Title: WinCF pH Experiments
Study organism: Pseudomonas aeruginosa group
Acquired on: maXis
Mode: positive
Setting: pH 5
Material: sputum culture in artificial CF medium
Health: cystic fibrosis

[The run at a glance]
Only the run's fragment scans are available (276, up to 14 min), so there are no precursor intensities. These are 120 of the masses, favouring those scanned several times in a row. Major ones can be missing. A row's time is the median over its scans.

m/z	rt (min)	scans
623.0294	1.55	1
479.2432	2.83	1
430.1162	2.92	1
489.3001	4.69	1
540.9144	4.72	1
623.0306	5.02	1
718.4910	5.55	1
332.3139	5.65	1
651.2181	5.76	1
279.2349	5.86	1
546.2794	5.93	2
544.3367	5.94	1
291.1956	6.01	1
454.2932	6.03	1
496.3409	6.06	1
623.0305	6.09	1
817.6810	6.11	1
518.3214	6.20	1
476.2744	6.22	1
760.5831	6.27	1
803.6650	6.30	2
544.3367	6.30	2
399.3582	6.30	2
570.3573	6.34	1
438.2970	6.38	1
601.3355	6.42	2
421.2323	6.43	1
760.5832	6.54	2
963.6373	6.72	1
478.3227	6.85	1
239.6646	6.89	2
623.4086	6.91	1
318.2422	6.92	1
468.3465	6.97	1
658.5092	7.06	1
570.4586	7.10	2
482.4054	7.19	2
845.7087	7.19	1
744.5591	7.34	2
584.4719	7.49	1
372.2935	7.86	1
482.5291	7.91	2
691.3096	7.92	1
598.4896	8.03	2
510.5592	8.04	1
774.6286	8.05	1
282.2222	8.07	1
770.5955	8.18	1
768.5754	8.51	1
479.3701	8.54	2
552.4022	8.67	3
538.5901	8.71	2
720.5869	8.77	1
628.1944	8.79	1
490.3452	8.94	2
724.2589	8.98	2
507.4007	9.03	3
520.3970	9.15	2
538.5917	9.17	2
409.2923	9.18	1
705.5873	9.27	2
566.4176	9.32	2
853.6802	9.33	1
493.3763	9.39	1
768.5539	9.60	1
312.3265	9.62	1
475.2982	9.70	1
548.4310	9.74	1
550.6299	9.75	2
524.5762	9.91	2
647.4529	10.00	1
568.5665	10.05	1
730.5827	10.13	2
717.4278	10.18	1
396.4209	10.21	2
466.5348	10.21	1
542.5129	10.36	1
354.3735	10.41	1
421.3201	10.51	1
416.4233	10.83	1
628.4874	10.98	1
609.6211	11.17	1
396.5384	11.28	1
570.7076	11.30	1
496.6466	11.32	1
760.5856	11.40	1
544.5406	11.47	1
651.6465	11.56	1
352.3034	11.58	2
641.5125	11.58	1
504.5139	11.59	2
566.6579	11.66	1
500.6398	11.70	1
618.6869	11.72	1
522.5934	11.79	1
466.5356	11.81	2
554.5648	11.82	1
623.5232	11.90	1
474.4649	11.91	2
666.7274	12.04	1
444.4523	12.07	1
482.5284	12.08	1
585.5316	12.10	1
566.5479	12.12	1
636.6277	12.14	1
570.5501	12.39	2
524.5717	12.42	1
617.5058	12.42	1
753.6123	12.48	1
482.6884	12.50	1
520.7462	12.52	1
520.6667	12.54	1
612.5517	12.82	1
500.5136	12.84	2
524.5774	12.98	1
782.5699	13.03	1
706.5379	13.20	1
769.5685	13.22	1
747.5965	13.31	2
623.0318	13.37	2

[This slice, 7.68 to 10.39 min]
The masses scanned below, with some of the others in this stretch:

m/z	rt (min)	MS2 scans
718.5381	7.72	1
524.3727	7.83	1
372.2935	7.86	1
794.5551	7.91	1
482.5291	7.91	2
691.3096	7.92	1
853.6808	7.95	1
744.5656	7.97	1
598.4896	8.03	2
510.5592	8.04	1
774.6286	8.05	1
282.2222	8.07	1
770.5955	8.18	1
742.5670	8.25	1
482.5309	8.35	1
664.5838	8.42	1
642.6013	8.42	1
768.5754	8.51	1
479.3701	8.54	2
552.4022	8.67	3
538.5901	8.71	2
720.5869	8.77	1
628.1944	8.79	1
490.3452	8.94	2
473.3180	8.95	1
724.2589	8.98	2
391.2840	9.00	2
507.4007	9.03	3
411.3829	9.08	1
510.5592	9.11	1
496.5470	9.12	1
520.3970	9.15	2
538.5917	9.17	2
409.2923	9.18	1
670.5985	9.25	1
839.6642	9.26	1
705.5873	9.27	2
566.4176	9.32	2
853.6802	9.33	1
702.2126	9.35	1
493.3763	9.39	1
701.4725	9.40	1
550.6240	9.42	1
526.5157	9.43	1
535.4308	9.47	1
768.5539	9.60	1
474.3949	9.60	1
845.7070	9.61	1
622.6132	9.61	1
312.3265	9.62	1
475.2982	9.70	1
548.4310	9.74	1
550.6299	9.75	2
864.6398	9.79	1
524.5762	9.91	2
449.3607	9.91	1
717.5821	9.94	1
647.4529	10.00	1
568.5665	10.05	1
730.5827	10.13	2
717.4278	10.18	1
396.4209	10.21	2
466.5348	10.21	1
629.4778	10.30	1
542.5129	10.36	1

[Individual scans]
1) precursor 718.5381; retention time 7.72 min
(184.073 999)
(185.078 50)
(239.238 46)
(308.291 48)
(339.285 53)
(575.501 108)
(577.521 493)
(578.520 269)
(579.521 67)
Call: Composition C39H77NO8P+; not identified further. Estimated probability 1.00. Likely class: Glycerophospholipids.
Peaks:
  577.521: C37H69O4+ (loss of C2H8NO4P)
  575.501: C37H67O4+
  239.238: C16H31O+
  184.073: C5H15NO4P+

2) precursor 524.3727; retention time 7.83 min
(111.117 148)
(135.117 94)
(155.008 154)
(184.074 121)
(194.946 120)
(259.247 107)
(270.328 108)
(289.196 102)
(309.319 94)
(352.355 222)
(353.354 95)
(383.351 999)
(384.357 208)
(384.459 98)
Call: Ion formula probably C26H55NO7P+. Estimated probability 0.81.
Peaks:
  383.351: C24H47O3+ (loss of C2H8NO4P)
  352.355: C23H46NO+ (loss of C3H9O6P)
  184.074: C5H15NO4P+
  135.117: C10H15+
  111.117: C8H15+

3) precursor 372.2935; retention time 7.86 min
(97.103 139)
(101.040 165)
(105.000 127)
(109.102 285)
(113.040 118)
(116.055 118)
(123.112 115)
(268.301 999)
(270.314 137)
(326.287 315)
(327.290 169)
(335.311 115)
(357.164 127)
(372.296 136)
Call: Ion formula probably C21H42NO2S+.

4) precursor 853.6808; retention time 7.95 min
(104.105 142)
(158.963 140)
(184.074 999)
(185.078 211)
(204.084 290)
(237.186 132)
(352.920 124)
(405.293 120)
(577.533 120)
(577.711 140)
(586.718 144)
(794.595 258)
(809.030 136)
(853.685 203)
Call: Ion formula probably C49H94N2O7P+.

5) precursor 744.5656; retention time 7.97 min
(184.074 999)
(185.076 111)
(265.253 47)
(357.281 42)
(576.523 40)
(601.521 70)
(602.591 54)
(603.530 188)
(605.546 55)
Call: A weak lead: SM 35:4;O3, C40H75N2O7P, [M+NH4]+. Estimated probability 0.57.
Peaks:
  357.281: C24H37O2+
  265.253: C18H33O+
  184.074: C5H15NO4P+

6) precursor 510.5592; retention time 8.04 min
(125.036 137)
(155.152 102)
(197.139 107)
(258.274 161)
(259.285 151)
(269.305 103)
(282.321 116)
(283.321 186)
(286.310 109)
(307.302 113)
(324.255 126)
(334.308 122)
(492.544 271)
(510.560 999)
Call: Ion formula probably C34H72NO+.

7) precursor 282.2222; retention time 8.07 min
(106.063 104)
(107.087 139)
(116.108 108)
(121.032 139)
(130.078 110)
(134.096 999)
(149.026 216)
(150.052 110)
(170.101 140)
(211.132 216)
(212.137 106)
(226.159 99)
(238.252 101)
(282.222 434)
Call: Likely formula C20H27N ([M+H]+, ion C20H28N+).

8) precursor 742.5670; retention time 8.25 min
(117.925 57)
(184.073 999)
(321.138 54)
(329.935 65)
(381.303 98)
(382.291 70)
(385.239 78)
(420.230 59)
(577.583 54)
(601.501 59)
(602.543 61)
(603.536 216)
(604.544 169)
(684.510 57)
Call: Ion formula probably C40H82NNaO7P+. This ion alone may not settle the call. Estimated probability 0.58.
Peaks:
  604.544: C35H75NO4P+ (loss of C5H7NaO3)
  603.536: C39H71O4+
  382.291: C20H41NNaO4+

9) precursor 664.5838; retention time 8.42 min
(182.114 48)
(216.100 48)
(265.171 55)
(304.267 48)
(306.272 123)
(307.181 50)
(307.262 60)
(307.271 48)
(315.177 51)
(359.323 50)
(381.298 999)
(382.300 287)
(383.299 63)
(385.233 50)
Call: Ion formula probably C39H79NNaO5+. This ion alone may not settle the call. Estimated probability 0.81.
Peaks:
  381.298: C21H42NaO4+
  182.114: C8H17NNaO2+

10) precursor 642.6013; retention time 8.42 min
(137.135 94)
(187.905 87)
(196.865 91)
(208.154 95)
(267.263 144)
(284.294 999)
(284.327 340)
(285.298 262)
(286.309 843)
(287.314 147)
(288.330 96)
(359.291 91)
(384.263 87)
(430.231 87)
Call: Ion formula probably C39H80NO5+. Estimated probability 0.85.
Peaks:
  286.309: C18H40NO+
  284.294: C18H38NO+
  208.154: C9H22NO4+

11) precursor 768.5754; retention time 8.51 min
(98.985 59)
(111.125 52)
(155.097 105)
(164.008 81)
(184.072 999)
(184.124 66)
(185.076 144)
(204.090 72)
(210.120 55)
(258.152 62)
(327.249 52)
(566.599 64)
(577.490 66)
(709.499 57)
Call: Ion formula probably C40H83NO10P+. Estimated probability 0.59.
Peaks:
  709.499: C37H74O10P+ (loss of C3H9N)
  184.072: C5H15NO4P+

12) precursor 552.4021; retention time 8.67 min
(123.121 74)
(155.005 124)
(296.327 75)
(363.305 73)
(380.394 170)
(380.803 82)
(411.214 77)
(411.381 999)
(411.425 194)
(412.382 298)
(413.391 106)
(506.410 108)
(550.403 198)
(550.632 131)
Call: Level 3: LPE 23:0 | C28H58NO7P | [M+H]+.
Peaks:
  411.381: C26H51O3+ (loss of C2H8NO4P)

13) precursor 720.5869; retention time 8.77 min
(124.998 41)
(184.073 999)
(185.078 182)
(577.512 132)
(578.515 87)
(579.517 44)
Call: [M+H]+ of PC O-32:0, C40H82NO7P (rule-based lipid annotation).
Peaks:
  184.073: C5H15NO4P+

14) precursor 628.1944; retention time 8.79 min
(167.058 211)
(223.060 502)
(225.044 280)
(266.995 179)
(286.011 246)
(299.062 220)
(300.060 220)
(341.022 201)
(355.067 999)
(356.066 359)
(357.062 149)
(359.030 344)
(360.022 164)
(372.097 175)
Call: Reads as siloxane background ion. A better scan would help confirm this. Estimated probability 0.93.

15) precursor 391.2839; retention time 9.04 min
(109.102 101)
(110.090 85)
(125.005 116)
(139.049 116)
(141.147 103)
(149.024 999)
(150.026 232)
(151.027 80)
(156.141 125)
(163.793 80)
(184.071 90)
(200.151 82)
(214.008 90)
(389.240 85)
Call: Likely formula C24H38O4 ([M+H]+, ion C24H39O4+). Estimated probability 0.80.
Peaks:
  149.024: C8H5O3+
  109.102: C8H13+

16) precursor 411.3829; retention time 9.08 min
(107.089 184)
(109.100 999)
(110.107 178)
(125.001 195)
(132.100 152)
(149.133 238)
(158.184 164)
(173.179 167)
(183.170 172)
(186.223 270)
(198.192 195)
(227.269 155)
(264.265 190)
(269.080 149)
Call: Ion formula probably C26H51O3+.

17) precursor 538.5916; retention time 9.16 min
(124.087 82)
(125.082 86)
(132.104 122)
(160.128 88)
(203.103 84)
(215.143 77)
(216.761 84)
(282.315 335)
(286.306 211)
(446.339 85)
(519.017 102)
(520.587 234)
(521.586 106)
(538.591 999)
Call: Ion formula probably C36H76NO+. A better scan would help confirm this.

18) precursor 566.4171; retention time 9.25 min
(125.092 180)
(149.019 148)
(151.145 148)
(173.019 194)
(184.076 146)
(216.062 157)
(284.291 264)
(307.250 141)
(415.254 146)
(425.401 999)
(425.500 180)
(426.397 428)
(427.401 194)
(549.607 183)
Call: Ion formula probably C29H61NO7P+.

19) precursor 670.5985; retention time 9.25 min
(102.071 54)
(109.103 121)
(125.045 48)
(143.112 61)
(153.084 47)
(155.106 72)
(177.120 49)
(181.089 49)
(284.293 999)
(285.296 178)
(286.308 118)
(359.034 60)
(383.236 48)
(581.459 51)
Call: Ion formula probably C40H80NO6+. Estimated probability 0.78.
Peaks:
  284.293: C18H38NO+
  155.106: C9H15O2+
  125.045: C3H9O5+

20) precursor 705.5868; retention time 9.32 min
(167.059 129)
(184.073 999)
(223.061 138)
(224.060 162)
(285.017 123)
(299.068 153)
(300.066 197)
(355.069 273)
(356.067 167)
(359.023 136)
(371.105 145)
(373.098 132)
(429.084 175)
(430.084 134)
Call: Fragments are those of a sphingomyelin. Mass fits SM 34:0;O2, C39H81N2O6P, as [M+H]+.
Peaks:
  224.060: C11H13O3P+•
  184.073: C5H15NO4P+

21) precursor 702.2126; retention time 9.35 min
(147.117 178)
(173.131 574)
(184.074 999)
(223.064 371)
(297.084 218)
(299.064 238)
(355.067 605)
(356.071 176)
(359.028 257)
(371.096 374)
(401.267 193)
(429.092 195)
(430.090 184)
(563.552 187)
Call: Best formula C30H34F3N3O13 as [M+H]+; not identified further.

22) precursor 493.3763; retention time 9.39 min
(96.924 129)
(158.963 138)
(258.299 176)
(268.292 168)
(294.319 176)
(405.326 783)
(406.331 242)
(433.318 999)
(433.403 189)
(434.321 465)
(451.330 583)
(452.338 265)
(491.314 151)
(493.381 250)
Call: Precursor loses C3H6 to 451.330. No confident formula. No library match.

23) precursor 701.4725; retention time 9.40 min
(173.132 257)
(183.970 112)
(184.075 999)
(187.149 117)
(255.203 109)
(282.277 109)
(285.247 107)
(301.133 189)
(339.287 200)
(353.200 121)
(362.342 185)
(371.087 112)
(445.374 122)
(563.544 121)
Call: Low-mass fragments fit 173.132 C13H17+. No confident formula. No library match.

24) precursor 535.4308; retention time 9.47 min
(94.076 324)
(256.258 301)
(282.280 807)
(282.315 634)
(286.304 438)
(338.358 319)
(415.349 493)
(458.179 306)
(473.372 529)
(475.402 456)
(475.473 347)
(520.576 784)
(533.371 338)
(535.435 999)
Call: No confident formula. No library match.

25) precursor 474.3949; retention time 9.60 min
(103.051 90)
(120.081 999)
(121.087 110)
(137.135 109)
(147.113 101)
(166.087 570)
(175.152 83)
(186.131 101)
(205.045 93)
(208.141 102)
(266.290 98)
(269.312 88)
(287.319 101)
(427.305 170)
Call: Likely formula C30H51NO3 ([M+H]+, ion C30H52NO3+). Estimated probability 0.80.
Peaks:
  166.087: C9H12NO2+
  120.081: C8H10N+
Possible structures for C30H51NO3 [M+H]+ (probability):
  0.11 Phe-C21:0, CCCCCCCCCCCCCCCCCCCCC(=O)NC(Cc1ccccc1)C(=O)O (in silico)
  0.04 propan-2-yl (2S)-2-(octadecanoylamino)-3-phenylpropanoate, CCCCCCCCCCCCCCCCCC(=O)NC(Cc1ccccc1)C(=O)OC(C)C
  0.85 not listed

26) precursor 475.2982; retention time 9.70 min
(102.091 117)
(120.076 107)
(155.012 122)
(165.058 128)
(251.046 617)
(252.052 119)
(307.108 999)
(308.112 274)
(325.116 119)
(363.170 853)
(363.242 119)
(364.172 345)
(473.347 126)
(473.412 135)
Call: Ion formula probably C28H44O4P+. Estimated probability 0.67. Likely class: Organic phosphoric acids and derivatives.
Peaks:
  363.170: C20H28O4P+ (loss of C8H16)
  307.108: C16H20O4P+ (loss of C12H24)
  251.046: C12H12O4P+
Possible structures for C28H43O4P [M+H]+ (probability):
  0.20 CC(C)(C)CC(C)(C)c1ccc(OP(=O)(O)Oc2ccc(C(C)(C)CC(C)(C)C)cc2)cc1
  0.09 bis(2,4-ditert-butylphenyl) hydrogen phosphate, CC(C)(C)c1ccc(OP(=O)(O)Oc2ccc(C(C)(C)C)cc2C(C)(C)C)c(C(C)(C)C)c1
  0.08 bis(4-tert-butylphenyl) 2-ethylhexyl phosphate, CCCCC(CC)COP(=O)(Oc1ccc(C(C)(C)C)cc1)Oc1ccc(C(C)(C)C)cc1
  0.03 bis(2,3-ditert-butylphenyl) hydrogen phosphate, CC(C)(C)c1cccc(OP(=O)(O)Oc2cccc(C(C)(C)C)c2C(C)(C)C)c1C(C)(C)C
  0.60 not listed

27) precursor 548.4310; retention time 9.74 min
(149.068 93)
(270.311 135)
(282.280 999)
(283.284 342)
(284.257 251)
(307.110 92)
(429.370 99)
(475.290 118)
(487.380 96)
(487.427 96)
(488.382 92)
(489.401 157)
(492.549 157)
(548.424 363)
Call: Ion formula probably C33H58NO5+. Estimated probability 0.66.
Peaks:
  548.424: C33H58NO5+ (precursor)
  487.380: C31H51O4+ (loss of C2H7NO)
  429.370: C29H49O2+ (loss of C4H9NO3)
  284.257: C17H34NO2+
  282.280: C18H36NO+
Possible structures for C33H54O5 [M+NH4]+ (probability):
  0.24 vitamin e succinate, Cc1c(C)c2c(c(C)c1OC(=O)CCC(=O)O)CCC(C)(CCCC(C)CCCC(C)CCCC(C)C)O2
  0.76 not listed

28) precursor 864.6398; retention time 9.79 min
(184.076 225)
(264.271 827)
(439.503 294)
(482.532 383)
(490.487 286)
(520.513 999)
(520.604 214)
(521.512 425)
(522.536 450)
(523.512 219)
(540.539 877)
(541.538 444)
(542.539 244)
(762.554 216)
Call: Composition C46H90NO13+; not identified further. A better scan would help confirm this.

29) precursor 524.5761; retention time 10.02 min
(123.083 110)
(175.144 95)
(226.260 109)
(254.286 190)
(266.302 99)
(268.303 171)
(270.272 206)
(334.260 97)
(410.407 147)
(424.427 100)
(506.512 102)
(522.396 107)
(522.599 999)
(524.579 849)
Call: Ion formula probably C35H74NO+. Much of the strong signal is not assigned to this ion.

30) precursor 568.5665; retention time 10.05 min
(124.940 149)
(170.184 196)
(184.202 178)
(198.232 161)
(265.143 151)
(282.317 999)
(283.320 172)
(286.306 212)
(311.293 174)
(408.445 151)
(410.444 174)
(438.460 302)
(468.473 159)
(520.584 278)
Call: Ion formula probably C36H74NO3+. Much of the strong signal is not assigned to this ion.

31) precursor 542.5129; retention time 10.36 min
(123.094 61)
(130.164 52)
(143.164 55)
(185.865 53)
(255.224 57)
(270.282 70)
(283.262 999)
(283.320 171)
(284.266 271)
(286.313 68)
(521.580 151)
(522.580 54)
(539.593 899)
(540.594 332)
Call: Ion formula probably C33H68NO4+. Much of the strong signal is not assigned to this ion.

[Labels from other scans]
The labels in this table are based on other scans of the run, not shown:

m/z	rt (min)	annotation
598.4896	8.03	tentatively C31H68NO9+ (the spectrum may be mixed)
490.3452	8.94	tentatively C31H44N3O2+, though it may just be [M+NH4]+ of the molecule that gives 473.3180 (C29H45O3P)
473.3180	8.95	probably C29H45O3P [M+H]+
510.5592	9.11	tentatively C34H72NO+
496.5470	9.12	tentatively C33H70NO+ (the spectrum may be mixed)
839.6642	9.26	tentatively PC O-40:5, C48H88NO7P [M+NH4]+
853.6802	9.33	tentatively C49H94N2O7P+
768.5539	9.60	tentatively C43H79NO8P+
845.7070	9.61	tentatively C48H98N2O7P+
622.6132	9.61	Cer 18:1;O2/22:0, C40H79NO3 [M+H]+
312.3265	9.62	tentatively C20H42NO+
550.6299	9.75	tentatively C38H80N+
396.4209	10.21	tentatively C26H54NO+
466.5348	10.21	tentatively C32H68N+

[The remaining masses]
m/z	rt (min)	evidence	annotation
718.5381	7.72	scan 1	C39H77NO8P+
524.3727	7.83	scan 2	tentatively C26H55NO7P+
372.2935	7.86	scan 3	tentatively C21H42NO2S+
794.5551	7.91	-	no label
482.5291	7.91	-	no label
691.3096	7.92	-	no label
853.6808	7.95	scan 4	tentatively C49H94N2O7P+
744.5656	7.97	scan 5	tentatively SM 35:4;O3, C40H75N2O7P [M+NH4]+
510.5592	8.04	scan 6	tentatively C34H72NO+
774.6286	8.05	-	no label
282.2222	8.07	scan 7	probably C20H27N [M+H]+
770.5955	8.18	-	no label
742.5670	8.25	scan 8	tentatively C40H82NNaO7P+
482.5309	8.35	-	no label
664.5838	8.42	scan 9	tentatively C39H79NNaO5+
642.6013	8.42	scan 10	tentatively C39H80NO5+
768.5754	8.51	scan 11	tentatively C40H83NO10P+
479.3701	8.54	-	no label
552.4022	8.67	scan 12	LPE 23:0, C28H58NO7P [M+H]+
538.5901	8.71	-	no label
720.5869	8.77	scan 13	PC O-32:0, C40H82NO7P [M+H]+
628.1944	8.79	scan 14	probably a siloxane background ion
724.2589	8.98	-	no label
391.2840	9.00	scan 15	probably C24H38O4 [M+H]+
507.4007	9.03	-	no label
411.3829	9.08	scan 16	tentatively C26H51O3+
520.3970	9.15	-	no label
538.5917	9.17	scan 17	tentatively C36H76NO+
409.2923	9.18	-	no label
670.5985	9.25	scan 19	tentatively C40H80NO6+
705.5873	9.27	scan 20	SM 34:0;O2, C39H81N2O6P [M+H]+
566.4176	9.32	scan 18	tentatively C29H61NO7P+
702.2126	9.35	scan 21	probably C30H34F3N3O13 [M+H]+
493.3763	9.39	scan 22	no label
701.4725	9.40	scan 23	no label
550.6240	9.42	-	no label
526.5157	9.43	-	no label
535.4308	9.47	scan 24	no label
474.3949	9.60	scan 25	probably C30H51NO3 [M+H]+
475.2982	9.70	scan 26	tentatively C28H44O4P+
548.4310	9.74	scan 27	tentatively C33H58NO5+
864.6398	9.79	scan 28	probably C46H90NO13+
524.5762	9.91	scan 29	tentatively C35H74NO+ (the spectrum may be mixed)
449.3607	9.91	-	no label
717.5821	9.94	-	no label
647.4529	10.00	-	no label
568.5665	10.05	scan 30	tentatively C36H74NO3+ (the spectrum may be mixed)
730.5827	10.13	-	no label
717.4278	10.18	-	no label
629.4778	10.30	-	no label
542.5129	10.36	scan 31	tentatively C33H68NO4+ (the spectrum may be mixed)